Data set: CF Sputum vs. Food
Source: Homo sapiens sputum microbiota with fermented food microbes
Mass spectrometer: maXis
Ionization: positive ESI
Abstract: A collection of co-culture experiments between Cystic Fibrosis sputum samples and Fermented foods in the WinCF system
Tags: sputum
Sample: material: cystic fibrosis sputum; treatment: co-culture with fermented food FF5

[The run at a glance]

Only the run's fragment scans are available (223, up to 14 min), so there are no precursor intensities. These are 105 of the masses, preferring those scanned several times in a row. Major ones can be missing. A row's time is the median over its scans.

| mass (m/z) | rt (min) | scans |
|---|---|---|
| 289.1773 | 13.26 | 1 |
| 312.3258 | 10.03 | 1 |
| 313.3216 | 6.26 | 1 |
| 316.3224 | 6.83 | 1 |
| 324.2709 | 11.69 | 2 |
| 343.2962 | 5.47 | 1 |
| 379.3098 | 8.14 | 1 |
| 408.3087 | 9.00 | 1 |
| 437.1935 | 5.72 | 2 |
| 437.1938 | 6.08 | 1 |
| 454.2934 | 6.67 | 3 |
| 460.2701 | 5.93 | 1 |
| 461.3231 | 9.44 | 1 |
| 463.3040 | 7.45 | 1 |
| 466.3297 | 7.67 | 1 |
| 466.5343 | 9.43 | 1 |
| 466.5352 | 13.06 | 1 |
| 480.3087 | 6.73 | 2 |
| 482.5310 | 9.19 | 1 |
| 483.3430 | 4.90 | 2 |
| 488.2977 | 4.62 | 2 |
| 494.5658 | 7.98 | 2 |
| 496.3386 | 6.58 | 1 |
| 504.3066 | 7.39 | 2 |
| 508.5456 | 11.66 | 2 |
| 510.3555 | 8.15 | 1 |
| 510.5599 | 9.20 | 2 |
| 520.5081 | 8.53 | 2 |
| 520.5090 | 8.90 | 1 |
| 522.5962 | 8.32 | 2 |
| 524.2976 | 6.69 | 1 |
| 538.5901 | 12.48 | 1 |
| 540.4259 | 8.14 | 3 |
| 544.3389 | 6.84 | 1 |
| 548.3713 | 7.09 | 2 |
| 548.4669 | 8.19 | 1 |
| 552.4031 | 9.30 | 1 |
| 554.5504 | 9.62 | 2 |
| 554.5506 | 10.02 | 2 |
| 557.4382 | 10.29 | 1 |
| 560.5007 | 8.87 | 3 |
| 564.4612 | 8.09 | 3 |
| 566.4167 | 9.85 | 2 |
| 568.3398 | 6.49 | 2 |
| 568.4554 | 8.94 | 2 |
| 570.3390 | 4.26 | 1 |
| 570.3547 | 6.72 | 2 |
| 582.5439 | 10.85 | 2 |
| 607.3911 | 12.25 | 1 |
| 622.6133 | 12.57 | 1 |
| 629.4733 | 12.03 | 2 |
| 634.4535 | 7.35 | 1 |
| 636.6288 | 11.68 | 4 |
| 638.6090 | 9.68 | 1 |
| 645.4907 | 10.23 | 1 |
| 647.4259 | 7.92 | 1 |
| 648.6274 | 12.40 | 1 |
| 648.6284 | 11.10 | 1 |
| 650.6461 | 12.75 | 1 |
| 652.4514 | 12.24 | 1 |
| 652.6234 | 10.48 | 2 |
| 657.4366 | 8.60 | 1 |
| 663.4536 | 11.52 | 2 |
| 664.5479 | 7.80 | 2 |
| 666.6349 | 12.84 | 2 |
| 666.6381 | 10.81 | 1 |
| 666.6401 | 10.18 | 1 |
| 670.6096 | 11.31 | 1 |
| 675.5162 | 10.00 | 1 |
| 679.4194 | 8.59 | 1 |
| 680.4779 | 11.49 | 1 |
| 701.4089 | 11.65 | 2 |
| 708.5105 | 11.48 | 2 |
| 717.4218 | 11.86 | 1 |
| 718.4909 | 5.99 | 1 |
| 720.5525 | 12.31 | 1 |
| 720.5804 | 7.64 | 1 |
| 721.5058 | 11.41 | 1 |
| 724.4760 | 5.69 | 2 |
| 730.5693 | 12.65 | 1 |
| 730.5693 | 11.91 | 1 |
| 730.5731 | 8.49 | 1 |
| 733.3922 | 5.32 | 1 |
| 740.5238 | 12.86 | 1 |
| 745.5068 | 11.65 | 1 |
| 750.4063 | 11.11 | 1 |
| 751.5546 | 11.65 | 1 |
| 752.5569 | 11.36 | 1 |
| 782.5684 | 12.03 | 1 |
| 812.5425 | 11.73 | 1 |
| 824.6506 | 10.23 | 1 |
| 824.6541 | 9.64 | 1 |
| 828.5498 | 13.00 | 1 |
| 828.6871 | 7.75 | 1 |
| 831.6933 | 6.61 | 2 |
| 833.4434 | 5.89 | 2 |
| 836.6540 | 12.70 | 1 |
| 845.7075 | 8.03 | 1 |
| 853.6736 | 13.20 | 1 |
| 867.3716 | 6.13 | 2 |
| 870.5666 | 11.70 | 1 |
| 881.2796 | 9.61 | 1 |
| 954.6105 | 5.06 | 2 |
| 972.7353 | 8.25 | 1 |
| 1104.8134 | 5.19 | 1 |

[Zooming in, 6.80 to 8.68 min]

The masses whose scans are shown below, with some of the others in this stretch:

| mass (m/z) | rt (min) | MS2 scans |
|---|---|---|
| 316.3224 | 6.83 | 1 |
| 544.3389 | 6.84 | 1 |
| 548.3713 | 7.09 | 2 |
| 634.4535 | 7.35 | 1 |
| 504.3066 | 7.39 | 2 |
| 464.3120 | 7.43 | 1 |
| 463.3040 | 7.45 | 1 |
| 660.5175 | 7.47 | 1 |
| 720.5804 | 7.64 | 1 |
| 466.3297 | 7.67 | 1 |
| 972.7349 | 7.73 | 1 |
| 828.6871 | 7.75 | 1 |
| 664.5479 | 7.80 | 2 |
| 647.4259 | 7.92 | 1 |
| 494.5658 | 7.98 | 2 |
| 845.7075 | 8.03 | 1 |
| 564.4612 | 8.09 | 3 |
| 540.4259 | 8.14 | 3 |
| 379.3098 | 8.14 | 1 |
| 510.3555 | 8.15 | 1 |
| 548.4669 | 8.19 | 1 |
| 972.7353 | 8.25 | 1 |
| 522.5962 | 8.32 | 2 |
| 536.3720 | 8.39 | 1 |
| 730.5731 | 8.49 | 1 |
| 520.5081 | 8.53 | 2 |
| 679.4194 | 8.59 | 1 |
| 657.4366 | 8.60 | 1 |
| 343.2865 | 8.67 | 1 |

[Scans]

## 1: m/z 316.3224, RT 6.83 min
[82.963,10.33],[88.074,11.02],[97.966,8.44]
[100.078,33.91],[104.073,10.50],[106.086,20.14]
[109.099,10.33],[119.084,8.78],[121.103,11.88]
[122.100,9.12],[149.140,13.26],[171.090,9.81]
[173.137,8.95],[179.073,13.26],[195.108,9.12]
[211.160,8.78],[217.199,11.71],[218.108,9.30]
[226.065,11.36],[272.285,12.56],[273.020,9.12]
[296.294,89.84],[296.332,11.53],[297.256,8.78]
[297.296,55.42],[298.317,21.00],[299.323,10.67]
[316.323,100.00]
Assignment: Ion formula probably C19H42NO2+. A better scan would help confirm this.

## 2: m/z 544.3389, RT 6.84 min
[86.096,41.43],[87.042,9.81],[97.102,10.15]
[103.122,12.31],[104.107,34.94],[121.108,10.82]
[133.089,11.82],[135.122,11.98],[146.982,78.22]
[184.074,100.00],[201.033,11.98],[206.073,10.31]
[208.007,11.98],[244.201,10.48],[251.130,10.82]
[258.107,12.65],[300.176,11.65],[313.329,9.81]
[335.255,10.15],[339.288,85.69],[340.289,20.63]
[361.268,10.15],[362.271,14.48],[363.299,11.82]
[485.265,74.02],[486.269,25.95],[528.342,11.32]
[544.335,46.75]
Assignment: Tentatively the lipid LPC 20:4 (C28H50NO7P, [M+H]+).

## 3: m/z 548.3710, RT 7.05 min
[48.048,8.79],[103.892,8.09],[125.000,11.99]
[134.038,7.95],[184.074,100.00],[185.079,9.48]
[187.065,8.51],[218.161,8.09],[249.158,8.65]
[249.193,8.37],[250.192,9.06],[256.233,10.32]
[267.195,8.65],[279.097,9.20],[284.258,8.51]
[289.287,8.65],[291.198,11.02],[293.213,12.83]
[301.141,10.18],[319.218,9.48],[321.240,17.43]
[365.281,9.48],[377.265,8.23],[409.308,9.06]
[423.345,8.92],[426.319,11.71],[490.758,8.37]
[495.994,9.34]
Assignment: Lipid: LPC 20:2 (C28H54NO7P, [M+H]+).
Annotated peaks:
- 125.000: C2H6O4P+
- 267.195: C16H27O3+
- 284.258: C17H34NO2+
- 291.198: C21H25N+•
- 301.141: C11H26O7P+
- 365.281: C19H42O4P+ loss of C9H13NO3
- 409.308: C21H46O5P+ loss of C7H9NO2

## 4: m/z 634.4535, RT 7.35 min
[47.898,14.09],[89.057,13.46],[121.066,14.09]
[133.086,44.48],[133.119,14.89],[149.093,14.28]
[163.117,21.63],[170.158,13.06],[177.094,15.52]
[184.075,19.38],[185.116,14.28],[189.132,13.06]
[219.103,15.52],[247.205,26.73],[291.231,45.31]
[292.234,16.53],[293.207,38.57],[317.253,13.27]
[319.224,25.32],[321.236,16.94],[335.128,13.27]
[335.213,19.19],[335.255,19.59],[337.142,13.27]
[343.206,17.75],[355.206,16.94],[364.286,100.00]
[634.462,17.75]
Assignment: Ion formula probably C33H64NO10+. A better scan would help confirm this.

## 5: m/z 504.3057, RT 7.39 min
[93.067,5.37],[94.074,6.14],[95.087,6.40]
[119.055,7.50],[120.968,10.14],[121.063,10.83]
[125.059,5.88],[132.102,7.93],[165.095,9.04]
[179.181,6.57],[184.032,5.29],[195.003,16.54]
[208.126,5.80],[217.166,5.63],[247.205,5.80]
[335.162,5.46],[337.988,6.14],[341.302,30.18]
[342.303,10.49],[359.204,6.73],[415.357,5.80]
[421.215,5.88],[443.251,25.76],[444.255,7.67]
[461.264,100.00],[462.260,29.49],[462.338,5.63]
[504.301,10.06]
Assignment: Likely the lipid LPE 18:0 (C23H48NO7P, [M+Na]+).
Annotated peaks:
- 95.087: C7H11+
- 121.063: C6H10NaO+
- 132.102: C6H14NO2+
- 195.003: C3H9NaO6P+
- 247.205: C15H28NaO+
- 335.162: C15H28O6P+
- 461.264: C21H43NaO7P+ loss of C2H5N
- 462.260: C20H42NNaO7P+ loss of C3H6
- 504.301: C23H48NNaO7P+ (precursor)

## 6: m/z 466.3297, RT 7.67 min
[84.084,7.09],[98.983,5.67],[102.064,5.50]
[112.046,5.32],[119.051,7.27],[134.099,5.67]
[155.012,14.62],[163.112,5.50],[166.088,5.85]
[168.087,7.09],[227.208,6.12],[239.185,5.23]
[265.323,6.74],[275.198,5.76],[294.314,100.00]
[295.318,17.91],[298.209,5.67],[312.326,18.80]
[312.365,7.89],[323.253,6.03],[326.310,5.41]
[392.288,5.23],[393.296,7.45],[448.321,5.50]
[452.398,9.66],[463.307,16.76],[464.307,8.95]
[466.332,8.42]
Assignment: The ion is C23H49NO6P+.

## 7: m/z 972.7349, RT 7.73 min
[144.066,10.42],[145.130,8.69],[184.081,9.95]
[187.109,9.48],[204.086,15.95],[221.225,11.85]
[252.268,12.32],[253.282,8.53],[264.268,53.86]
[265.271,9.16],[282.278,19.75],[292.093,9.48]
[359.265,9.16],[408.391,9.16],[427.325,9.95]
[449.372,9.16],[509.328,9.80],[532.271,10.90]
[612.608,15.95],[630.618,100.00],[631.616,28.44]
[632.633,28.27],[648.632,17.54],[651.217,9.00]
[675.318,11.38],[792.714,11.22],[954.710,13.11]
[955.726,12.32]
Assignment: Likely the lipid Hex2Cer 42:2;O2 (C54H101NO13, [M+H]+).
Annotated peaks:
- 144.066: C6H10NO3+
- 204.086: C8H14NO5+
- 509.328: C32H45O5+
- 612.608: C42H78NO+
- 630.618: C42H80NO2+
- 632.633: C42H82NO2+
- 648.632: C42H82NO3+

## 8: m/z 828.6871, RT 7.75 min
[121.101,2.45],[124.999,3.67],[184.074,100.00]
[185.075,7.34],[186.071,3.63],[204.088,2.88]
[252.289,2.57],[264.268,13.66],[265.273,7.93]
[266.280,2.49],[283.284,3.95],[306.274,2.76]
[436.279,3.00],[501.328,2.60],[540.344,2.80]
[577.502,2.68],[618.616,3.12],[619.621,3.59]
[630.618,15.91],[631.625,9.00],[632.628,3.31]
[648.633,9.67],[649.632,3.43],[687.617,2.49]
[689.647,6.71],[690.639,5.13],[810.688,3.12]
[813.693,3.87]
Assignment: Lipid: PC O-40:2 (C48H94NO7P, [M+H]+). Sum composition; the individual chains are not resolved.
Annotated peaks:
- 630.618: C42H80NO2+ loss of C6H15O5P
- 689.647: C45H85O4+ loss of C3H10NO3P
- 690.639: C44H84NO4+ loss of C4H11O3P

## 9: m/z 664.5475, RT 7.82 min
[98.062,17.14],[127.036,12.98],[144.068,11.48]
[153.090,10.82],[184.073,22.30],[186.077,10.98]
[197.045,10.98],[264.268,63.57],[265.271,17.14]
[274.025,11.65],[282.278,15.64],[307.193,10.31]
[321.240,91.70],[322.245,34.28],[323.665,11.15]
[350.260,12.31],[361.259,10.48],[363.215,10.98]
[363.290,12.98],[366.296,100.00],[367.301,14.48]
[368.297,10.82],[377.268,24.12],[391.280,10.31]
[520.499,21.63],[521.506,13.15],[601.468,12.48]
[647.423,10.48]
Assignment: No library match. Tentative formulas, best first: C35H74N3O8+ 0.14.

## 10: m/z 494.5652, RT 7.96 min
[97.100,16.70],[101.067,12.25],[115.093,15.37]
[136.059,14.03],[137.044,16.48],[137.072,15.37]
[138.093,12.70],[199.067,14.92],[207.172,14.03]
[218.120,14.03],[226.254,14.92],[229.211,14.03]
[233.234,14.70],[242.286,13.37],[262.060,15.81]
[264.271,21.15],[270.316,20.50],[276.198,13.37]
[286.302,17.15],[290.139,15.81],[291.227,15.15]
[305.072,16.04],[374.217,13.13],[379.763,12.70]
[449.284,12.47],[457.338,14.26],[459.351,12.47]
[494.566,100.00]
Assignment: Ion formula probably C34H72N+. Some main peaks are unassigned, so the spectrum may be mixed.

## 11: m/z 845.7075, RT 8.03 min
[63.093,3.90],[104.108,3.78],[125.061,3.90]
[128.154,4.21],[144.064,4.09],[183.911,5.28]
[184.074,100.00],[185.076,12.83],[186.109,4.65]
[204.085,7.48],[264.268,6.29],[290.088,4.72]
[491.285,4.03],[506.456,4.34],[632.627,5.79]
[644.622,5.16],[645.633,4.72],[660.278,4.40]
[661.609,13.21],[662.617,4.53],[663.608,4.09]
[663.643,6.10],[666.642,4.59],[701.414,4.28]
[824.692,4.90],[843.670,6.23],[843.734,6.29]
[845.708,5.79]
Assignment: Likely the lipid PC O-40:2 (C48H94NO7P, [M+NH4]+). A better scan would help confirm this.
Annotated peaks:
- 506.456: C32H60NO3+
- 666.642: C42H84NO4+ loss of C6H14NO3P
- 845.708: C48H98N2O7P+ (precursor)

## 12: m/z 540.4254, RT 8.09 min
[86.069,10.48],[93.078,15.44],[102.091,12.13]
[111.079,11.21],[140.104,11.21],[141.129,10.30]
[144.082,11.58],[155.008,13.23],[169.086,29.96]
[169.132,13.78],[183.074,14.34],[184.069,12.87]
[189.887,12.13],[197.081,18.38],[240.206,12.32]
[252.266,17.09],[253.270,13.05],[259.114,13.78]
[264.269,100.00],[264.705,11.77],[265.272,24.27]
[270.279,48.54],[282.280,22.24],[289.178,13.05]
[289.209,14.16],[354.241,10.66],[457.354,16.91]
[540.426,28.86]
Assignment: Ion formula probably C31H58NO6+.
Annotated peaks:
- 102.091: C5H12NO+
- 169.086: C9H13O3+
- 197.081: C10H13O4+
- 270.279: C17H36NO+
- 282.280: C18H36NO+
- 354.241: C20H34O5+•
- 457.354: C26H49O6+ loss of C5H9N
- 540.426: C31H58NO6+ (precursor)

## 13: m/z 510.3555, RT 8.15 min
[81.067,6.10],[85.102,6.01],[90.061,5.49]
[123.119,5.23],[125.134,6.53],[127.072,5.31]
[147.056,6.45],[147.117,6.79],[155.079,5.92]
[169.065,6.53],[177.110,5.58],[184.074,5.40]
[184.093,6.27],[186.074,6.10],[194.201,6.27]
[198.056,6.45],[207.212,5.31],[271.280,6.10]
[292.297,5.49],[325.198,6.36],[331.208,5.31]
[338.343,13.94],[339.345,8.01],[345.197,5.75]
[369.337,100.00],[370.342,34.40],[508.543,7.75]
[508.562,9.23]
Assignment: The ion is C25H53NO7P+. Likely class: Glycerophospholipids.
Annotated peaks:
- 85.102: C6H13+
- 147.117: C11H15+
- 169.065: C12H9O+
- 338.343: C22H44NO+ loss of C3H9O6P
- 369.337: C23H45O3+ loss of C2H8NO4P

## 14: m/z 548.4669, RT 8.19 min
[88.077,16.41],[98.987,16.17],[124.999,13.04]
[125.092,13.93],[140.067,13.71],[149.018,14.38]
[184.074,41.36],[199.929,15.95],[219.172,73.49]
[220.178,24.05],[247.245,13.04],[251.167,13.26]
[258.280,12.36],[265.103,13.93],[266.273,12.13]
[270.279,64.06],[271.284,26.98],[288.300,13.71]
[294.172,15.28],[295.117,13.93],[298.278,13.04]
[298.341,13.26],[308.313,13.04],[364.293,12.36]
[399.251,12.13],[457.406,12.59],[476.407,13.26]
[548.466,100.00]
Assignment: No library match. No confident formula. Mass differences fit C3H9NO2 to 457.406.

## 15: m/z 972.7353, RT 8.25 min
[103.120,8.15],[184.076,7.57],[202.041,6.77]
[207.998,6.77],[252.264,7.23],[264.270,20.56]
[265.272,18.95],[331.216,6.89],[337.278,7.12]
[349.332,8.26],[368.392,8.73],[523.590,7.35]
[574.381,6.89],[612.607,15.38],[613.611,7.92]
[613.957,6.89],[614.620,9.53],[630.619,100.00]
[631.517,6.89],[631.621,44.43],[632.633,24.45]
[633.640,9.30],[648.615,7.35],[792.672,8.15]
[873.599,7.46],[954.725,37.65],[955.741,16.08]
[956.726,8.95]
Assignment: Likely the lipid Hex2Cer 42:2;O2 (C54H101NO13, [M+H]+).
Annotated peaks:
- 574.381: C26H56NO12+
- 612.607: C42H78NO+
- 613.611: C39H81O4+
- 630.619: C42H80NO2+
- 631.517: C36H71O8+
- 632.633: C42H82NO2+
- 792.672: C48H90NO7+ loss of C6H12O6
- 954.725: C54H100NO12+ loss of H2O

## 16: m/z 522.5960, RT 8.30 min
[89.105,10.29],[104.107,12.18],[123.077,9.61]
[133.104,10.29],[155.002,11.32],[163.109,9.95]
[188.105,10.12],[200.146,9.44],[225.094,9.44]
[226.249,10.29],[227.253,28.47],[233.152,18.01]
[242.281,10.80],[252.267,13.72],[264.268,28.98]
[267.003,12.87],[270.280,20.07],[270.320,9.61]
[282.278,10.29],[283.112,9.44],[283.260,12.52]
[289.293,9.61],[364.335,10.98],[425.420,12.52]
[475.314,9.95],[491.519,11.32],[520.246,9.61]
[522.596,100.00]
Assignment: Ion formula probably C36H76N+. A better scan would help confirm this. Some main peaks are unassigned, so the spectrum may be mixed.

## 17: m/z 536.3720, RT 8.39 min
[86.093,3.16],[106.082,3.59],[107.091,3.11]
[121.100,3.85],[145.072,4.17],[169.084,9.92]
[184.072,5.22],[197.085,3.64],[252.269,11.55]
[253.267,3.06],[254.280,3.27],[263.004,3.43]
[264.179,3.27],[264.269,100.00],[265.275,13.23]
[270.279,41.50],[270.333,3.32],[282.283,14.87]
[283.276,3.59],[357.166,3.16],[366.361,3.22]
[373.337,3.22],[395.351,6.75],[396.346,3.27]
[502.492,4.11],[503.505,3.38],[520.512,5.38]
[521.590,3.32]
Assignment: Ion formula probably C27H55NO7P+. A better scan would help confirm this.
Annotated peaks:
- 252.269: C17H34N+
- 270.279: C17H36NO+
- 395.351: C25H47O3+ loss of C2H8NO4P

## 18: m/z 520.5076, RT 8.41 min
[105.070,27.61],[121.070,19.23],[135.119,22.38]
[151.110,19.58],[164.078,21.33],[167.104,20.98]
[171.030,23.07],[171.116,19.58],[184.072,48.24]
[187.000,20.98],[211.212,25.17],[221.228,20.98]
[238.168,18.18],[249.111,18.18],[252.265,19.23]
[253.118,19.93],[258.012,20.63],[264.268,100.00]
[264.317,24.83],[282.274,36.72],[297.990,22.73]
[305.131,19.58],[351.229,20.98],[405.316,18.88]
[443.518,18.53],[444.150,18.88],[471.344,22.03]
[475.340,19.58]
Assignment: [M+H-H2O]+ of Cer 18:1;O2/16:0, C34H67NO3 (rule-based lipid annotation). Double-bond positions are not determined.
Annotated peaks:
- 105.070: C8H9+

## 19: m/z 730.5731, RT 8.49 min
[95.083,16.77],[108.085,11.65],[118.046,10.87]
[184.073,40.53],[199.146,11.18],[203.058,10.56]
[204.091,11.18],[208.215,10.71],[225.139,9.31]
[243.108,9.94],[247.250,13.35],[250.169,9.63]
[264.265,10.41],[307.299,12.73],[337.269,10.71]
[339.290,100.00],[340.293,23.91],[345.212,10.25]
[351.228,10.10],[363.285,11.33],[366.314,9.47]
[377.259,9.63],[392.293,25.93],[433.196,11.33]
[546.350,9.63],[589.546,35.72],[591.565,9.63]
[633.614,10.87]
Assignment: The ion is C41H81NO7P+. Likely class: Glycerophospholipids.
Annotated peaks:
- 203.058: C11H9NO3+•
- 307.299: C21H39O+
- 339.290: C21H39O3+
- 366.314: C19H45NO3P+
- 392.293: C20H43NO4P+

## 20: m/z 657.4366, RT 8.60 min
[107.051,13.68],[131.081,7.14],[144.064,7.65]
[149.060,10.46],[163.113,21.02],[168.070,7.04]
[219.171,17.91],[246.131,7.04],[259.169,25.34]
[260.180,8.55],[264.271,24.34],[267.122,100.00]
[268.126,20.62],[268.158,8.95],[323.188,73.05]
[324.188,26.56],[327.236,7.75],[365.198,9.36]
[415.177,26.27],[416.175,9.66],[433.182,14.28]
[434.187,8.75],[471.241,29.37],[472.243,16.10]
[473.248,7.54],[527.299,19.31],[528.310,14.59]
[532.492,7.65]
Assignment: [M+H]+ of C39H60O8; best candidate, uncertain: CC(C)(C)c1cc(CCC(=O)OCC(CO)(CO)COC(=O)CCc2cc(C(C)(C)C)c(O)c(C(C)(C)C)c2)cc(C(C)(C)C)c1O. Likely class: Benzene and substituted derivatives.
Annotated peaks:
- 149.060: C9H9O2+
- 259.169: C17H23O2+
- 267.122: C14H19O5+
- 324.188: C25H24+•
- 415.177: C23H27O7+
- 471.241: C27H35O7+ loss of C12H26O
- 527.299: C31H43O7+ loss of C8H18O
- 528.310: C31H44O7+•
Ranked candidates for C39H60O8 [M+H]+:
- CC(C)(C)c1cc(CCC(=O)OCC(CO)(CO)COC(=O)CCc2cc(C(C)(C)C)c(O)c(C(C)(C)C)c2)cc(C(C)(C)C)c1O 60%
- CC(C)(C)c1cc(CCC(=O)OCC(C)(COC(=O)CCc2cc(C(C)(C)C)c(O)c(C(C)(C)C)c2)C(O)O)cc(C(C)(C)C)c1O 7%
- none of these 33%

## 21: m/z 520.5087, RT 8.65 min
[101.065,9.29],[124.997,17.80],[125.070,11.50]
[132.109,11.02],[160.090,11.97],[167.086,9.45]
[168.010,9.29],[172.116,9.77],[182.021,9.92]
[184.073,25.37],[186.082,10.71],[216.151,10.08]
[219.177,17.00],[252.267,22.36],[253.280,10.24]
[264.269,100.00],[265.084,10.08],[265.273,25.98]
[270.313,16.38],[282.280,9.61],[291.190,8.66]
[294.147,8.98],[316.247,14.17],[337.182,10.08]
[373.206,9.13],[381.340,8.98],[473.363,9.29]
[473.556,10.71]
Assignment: Lipid: Cer 18:1;O2/16:0 (C34H67NO3, [M+H-H2O]+).
Annotated peaks:
- 282.280: C18H36NO+

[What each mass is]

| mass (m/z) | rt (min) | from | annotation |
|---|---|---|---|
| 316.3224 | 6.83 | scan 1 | tentatively C19H42NO2+ |
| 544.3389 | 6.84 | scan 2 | tentatively LPC 20:4, C28H50NO7P [M+H]+ |
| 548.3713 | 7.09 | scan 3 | LPC 20:2, C28H54NO7P [M+H]+ |
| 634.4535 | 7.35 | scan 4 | tentatively C33H64NO10+ |
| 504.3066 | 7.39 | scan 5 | likely LPE 18:0, C23H48NO7P [M+Na]+ |
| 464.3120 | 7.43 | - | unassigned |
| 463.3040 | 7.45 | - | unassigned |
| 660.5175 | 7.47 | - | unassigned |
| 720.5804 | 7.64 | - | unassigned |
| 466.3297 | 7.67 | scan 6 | probably C23H49NO6P+ |
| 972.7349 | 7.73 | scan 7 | likely Hex2Cer 42:2;O2, C54H101NO13 [M+H]+ |
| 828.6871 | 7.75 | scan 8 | PC O-40:2, C48H94NO7P [M+H]+ |
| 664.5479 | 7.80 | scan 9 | unassigned |
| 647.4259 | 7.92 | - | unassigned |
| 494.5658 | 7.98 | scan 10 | tentatively C34H72N+ (the spectrum may be mixed) |
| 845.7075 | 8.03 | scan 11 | likely PC O-40:2, C48H94NO7P [M+NH4]+ |
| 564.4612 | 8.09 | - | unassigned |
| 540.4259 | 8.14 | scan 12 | tentatively C31H58NO6+ |
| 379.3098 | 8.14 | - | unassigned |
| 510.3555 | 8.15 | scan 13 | C25H53NO7P+ |
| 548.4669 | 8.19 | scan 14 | unassigned |
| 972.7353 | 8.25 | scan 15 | likely Hex2Cer 42:2;O2, C54H101NO13 [M+H]+ |
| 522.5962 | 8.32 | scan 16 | tentatively C36H76N+ (the spectrum may be mixed) |
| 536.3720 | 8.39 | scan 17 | tentatively C27H55NO7P+ |
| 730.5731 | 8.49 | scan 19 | C41H81NO7P+ |
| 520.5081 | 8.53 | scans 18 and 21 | Cer 18:1;O2/16:0, C34H67NO3 [M+H-H2O]+ |
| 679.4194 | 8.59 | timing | probably [M+Na]+ of the molecule that gives 657.4366 (C39H60O8), usually a lab contaminant |
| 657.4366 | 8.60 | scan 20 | tentatively CC(C)(C)c1cc(CCC(=O)OCC(CO)(CO)COC(=O)CCc2cc(C(C)(C)C)c(O)c(C(C)(C)C)c2)cc(C(C)(C)C)c1O, C39H60O8 [M+H]+, usually a lab contaminant |
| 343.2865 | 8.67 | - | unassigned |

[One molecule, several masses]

- At 8.60 min, 2 masses probably come from one molecule, tentatively CC(C)(C)c1cc(CCC(=O)OCC(CO)(CO)COC(=O)CCc2cc(C(C)(C)C)c(O)c(C(C)(C)C)c2)cc(C(C)(C)C)c1O (C39H60O8), usually a lab contaminant: 657.4366 [M+H]+ and 679.4194 [M+Na]+.